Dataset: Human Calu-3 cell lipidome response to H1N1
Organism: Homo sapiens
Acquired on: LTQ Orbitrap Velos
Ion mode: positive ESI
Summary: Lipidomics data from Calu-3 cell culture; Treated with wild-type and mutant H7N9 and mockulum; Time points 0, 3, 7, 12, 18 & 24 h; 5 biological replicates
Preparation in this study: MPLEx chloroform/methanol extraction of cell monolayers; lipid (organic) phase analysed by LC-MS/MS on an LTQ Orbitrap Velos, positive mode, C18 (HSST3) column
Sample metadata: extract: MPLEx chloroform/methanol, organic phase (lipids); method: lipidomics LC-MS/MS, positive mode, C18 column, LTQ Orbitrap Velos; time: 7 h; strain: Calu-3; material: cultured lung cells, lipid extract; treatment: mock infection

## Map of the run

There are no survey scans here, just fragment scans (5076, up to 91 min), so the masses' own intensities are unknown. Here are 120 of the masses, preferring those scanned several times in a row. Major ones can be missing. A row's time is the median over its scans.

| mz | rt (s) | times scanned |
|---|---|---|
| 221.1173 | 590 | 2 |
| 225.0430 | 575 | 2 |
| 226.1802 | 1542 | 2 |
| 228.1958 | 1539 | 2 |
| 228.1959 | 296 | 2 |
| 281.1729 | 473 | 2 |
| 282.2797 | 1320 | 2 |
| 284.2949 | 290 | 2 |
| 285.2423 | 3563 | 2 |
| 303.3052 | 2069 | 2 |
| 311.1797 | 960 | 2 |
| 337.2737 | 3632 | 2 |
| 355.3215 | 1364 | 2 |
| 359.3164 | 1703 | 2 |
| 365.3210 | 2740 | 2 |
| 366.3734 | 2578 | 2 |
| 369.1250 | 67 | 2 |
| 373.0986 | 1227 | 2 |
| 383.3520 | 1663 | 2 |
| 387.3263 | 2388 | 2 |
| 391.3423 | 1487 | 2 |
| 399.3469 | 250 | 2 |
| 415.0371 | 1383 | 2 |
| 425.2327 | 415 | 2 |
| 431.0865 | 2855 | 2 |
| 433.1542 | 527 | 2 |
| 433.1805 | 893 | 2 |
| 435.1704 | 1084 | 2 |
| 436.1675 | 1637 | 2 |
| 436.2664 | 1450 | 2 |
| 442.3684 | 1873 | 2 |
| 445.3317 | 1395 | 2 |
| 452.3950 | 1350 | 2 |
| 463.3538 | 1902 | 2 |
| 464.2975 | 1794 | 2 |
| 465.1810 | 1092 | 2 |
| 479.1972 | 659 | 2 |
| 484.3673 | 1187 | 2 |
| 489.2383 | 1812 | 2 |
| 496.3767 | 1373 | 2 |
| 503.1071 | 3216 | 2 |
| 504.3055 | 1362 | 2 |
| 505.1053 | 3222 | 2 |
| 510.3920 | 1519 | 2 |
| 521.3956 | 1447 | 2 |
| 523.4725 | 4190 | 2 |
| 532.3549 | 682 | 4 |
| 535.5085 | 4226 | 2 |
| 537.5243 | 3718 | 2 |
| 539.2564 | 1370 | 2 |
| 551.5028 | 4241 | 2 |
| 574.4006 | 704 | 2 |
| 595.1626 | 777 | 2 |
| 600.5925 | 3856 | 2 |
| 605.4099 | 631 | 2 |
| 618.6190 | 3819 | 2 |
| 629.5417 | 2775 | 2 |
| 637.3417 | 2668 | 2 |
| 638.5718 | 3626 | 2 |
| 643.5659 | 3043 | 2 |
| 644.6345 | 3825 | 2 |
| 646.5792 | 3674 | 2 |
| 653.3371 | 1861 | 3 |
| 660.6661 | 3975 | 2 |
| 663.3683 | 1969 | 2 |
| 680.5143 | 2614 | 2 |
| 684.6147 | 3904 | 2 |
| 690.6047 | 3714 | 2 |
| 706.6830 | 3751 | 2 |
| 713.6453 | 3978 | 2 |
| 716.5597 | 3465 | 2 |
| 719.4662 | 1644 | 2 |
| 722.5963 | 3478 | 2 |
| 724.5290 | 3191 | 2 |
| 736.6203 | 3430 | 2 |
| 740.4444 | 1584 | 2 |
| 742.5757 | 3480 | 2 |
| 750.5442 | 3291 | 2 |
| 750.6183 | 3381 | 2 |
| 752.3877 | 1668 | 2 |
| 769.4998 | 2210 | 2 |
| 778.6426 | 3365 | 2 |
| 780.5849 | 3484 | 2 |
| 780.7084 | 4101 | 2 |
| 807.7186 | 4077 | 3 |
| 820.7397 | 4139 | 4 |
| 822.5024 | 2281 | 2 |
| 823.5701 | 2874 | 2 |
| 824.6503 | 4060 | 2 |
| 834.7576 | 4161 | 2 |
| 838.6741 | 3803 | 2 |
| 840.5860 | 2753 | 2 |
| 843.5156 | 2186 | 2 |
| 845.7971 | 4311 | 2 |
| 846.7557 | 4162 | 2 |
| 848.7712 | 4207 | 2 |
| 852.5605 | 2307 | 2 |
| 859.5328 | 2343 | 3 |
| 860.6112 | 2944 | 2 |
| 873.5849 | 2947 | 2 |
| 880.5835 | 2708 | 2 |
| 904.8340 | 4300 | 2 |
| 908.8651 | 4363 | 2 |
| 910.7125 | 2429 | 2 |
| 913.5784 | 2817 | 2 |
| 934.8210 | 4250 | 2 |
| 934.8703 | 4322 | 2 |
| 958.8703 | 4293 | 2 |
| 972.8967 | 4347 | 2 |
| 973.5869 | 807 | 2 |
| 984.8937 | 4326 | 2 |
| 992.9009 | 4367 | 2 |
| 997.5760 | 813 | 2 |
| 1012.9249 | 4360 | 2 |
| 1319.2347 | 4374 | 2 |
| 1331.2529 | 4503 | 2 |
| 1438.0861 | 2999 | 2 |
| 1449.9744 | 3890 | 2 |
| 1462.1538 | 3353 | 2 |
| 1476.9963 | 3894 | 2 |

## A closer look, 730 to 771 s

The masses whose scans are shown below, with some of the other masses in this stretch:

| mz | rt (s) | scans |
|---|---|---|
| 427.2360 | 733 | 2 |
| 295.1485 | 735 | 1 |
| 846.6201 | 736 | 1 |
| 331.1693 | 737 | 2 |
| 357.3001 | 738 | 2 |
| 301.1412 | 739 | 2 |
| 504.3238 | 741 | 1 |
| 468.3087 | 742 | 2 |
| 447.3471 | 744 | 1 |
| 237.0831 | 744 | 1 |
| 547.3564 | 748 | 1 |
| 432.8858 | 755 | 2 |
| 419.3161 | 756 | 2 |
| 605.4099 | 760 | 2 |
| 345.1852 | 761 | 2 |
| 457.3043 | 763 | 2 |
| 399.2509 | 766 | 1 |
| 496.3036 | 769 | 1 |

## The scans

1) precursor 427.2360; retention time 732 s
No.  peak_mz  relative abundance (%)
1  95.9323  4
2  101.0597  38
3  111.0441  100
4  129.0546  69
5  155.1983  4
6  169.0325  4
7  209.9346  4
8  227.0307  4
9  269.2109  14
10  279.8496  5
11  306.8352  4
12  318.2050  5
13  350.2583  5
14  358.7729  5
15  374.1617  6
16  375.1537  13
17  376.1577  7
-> Small ions: 129.0546 C6H9O3+, 111.0441 C6H7O2+, 101.0597 C5H9O2+.

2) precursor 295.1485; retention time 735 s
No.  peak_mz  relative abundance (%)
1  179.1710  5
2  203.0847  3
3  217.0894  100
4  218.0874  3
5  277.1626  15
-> Ion formula probably C23H19+. A better scan would help confirm this. Some main peaks are unassigned, so the spectrum may be mixed.

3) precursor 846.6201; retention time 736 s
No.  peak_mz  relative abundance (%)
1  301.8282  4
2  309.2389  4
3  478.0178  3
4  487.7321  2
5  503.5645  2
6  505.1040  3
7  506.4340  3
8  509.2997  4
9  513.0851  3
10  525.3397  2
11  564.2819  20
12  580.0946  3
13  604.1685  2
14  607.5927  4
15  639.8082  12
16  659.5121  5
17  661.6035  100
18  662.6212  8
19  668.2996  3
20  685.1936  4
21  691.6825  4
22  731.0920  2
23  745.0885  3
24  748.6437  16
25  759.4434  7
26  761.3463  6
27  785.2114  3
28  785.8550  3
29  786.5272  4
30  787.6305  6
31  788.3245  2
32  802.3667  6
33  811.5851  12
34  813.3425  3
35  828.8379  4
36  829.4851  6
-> Tentatively the lipid PS 40:1 (C46H88NO10P, [M+H]+).
Peak formulas, by exact mass: 662.6212 C39H85NO4P+ (loss of C7H4O6) | 748.6437 C46H86NO6+ (loss of H3PO4) | 811.5851 C46H84O9P+ (loss of H2O + NH3)

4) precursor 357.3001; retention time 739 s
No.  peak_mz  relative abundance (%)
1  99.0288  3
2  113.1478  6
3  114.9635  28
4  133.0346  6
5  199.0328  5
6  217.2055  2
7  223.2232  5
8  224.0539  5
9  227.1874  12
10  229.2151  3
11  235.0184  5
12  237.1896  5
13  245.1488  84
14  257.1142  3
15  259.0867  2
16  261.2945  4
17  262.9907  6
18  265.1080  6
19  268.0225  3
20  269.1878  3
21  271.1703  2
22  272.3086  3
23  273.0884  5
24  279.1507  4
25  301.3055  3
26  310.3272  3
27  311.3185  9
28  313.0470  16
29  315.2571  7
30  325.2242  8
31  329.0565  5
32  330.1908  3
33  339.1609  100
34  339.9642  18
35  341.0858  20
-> Ion formula probably C21H41O4+. Some main peaks are unassigned, so the spectrum may be mixed.

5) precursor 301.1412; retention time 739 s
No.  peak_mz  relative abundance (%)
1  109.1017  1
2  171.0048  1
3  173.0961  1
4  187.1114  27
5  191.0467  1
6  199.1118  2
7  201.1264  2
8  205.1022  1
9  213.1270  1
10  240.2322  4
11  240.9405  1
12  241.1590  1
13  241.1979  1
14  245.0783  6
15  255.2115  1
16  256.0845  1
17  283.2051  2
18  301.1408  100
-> C16H22NaO4+; most likely C16H22O4 as [M+Na]+. No structure assigned.
Candidates for C16H22O4 [M+Na]+, with the chance of each: Diisobutyl phthalate, CC(C)COC(=O)c1ccccc1C(=O)OCC(C)C 37% | Dibutyl terephthalate, CCCCOC(=O)c1ccc(C(=O)OCCCC)cc1 9% | bis(2-methylpropyl) benzene-1,4-dicarboxylate, CC(C)COC(=O)c1ccc(C(=O)OCC(C)C)cc1 4% | something else 50%
Peak formulas, by exact mass: 187.1114 C13H15O+ (loss of C3H7NaO3) | 199.1118 C14H15O+ | 245.0783 C12H14NaO4+ (loss of C4H8) | 301.1408 C16H22NaO4+ precursor

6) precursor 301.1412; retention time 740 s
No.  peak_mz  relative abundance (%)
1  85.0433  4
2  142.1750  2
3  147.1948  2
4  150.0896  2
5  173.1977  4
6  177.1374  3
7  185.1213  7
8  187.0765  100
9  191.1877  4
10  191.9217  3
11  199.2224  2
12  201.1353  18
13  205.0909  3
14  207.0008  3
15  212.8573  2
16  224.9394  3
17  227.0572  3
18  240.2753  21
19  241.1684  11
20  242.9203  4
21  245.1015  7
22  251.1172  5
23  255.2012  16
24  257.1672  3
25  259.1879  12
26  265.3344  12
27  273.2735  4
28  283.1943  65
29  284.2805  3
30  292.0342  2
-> The ion is C16H22NaO4+. A better scan would help confirm this.

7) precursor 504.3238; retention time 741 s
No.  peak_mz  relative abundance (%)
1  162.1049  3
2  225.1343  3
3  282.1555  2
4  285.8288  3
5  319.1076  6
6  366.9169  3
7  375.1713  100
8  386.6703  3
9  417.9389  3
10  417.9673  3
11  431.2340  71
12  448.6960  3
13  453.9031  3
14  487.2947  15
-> Tentatively CC(C)(C)c1cc2c(c(C(C)(C)C)c1)OP(=O)(O)Oc1c(cc(C(C)(C)C)cc1C(C)(C)C)C2 (C29H43O4P, [M+NH4]+). A better scan would help confirm this.
Candidates for C29H43O4P [M+NH4]+, with the chance of each: CC(C)(C)c1cc2c(c(C(C)(C)C)c1)OP(=O)(O)Oc1c(cc(C(C)(C)C)cc1C(C)(C)C)C2 57% | something else 43%
Peak formulas, by exact mass: 375.1713 C21H28O4P+ (loss of C8H19N) | 431.2340 C25H36O4P+ (loss of C4H11N)

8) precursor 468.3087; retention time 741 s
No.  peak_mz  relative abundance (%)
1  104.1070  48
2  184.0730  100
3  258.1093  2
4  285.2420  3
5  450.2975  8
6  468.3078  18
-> Level 3: LPC 14:0 | C22H46NO7P | [M+H]+. Branching and the place of the chain on the backbone are not determined.
Peak formulas, by exact mass: 104.1070 C5H14NO+ | 184.0730 C5H15NO4P+ | 450.2975 C22H45NO6P+ (loss of H2O) | 468.3078 C22H47NO7P+ precursor

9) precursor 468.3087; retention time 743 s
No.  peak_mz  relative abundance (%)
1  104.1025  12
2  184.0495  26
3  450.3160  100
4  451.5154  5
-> Ion formula probably C22H47NO7P+. A better scan would help confirm this. Some main peaks are unassigned, so the spectrum may be mixed.

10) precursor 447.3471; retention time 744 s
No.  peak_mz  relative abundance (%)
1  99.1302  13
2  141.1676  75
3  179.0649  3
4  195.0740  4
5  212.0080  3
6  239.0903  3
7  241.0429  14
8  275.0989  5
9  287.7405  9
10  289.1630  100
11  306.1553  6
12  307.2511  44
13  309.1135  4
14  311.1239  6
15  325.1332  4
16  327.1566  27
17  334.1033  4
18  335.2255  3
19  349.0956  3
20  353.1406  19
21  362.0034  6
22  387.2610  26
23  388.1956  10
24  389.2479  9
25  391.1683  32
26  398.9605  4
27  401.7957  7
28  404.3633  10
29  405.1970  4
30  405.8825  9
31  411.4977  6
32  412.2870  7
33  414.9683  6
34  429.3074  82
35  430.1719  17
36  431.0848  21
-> Ion formula probably C28H47O4+. Some main peaks are unassigned, so the spectrum may be mixed.

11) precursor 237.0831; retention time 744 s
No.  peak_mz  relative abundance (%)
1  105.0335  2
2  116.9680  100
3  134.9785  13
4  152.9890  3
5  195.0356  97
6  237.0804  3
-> Likely inorganic or metal-containing ion.

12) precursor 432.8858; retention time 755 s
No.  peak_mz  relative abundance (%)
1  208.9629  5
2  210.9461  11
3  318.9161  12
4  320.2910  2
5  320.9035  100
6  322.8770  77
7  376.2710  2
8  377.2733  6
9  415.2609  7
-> Likely inorganic or metal-containing ion. A better scan would help confirm this.

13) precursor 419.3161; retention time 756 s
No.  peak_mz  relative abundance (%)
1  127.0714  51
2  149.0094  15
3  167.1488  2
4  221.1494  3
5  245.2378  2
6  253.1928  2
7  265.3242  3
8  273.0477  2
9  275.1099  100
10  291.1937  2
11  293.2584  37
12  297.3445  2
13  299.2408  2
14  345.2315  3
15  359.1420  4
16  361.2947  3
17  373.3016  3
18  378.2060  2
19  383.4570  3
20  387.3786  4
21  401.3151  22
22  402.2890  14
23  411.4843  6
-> The ion is C26H43O4+. A better scan would help confirm this. Some main peaks are unassigned, so the spectrum may be mixed.

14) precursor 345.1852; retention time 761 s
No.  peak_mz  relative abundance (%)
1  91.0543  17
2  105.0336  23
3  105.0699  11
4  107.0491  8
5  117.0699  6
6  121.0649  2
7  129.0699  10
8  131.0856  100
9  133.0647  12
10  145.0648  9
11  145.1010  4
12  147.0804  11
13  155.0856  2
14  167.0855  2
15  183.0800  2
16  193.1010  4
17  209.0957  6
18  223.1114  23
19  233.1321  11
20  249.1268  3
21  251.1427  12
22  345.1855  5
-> Ion formula probably C24H25O2+.
Peak formulas, by exact mass: 91.0543 C7H7+ | 105.0336 C7H5O+ | 105.0699 C8H9+ | 107.0491 C7H7O+ | 117.0699 C9H9+ | 129.0699 C10H9+ | 131.0856 C10H11+ | 133.0647 C9H9O+ | 145.0648 C10H9O+ | 147.0804 C10H11O+ (loss of C14H14O) | 209.0957 C15H13O+ (loss of C9H12O) | 223.1114 C16H15O+ (loss of C8H10O) | 233.1321 C18H17+ (loss of C6H8O2) | 251.1427 C18H19O+ (loss of C6H6O) | 345.1855 C24H25O2+ precursor

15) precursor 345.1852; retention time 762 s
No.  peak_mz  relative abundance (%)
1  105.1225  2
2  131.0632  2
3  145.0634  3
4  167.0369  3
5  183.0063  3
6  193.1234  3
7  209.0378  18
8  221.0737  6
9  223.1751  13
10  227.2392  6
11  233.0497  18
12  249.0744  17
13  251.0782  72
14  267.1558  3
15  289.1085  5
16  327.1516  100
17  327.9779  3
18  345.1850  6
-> Ion formula probably C24H25O2+. A better scan would help confirm this. Some main peaks are unassigned, so the spectrum may be mixed.

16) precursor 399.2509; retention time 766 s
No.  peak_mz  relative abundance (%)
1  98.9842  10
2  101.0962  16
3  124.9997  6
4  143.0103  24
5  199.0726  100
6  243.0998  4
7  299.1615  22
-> Level 2: Tri(butoxyethyl)phosphate | C18H39O7P | [M+H]+ | C(COP(=O)(OCCOCCCC)OCCOCCCC)OCCCC Isomers are not excluded.
Peak formulas, by exact mass: 98.9842 H4O4P+ | 101.0962 C6H13O+ (*CCOCCCC) | 124.9997 C2H6O4P+ | 143.0103 C2H8O5P+ | 199.0726 C6H16O5P+ | 243.0998 C8H20O6P+ (loss of C10H20O) | 299.1615 C12H28O6P+ (*OP(=O)(OCCOCCCC)OCCOCCCC)

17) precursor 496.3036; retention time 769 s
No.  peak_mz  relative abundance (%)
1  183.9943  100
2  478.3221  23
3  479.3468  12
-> Ion formula probably C23H47NO8P+.

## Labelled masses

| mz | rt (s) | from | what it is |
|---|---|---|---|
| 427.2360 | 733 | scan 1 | not assigned |
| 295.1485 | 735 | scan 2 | tentatively C23H19+ (the spectrum may be mixed) |
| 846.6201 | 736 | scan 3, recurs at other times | tentatively PS 40:1, C46H88NO10P [M+H]+ (perhaps background, or a peak's tail) |
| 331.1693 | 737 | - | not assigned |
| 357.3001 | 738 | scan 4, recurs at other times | tentatively C21H41O4+ (the spectrum may be mixed) (perhaps background, or a peak's tail) |
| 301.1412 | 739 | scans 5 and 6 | probably C16H22O4 [M+Na]+ |
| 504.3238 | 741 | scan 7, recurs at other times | tentatively CC(C)(C)c1cc2c(c(C(C)(C)C)c1)OP(=O)(O)Oc1c(cc(C(C)(C)C)cc1C(C)(C)C)C2, C29H43O4P [M+NH4]+, usually a lab contaminant (perhaps background, or a peak's tail) |
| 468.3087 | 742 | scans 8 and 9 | LPC 14:0, C22H46NO7P [M+H]+ |
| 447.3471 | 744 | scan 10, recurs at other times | tentatively C28H47O4+ (the spectrum may be mixed) (perhaps background, or a peak's tail) |
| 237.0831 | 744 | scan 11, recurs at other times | probably an inorganic or metal-containing ion (perhaps background, or a peak's tail) |
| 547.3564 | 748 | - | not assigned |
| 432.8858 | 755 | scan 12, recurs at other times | probably an inorganic or metal-containing ion (perhaps background, or a peak's tail) |
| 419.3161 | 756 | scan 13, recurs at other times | probably C26H43O4+ (the spectrum may be mixed) (perhaps background, or a peak's tail) |
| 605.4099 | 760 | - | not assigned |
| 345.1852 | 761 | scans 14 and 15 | tentatively C24H25O2+ |
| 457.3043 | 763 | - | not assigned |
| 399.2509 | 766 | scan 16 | putatively Tri(butoxyethyl)phosphate, C18H39O7P [M+H]+, usually a lab contaminant |
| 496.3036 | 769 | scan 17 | tentatively C23H47NO8P+ |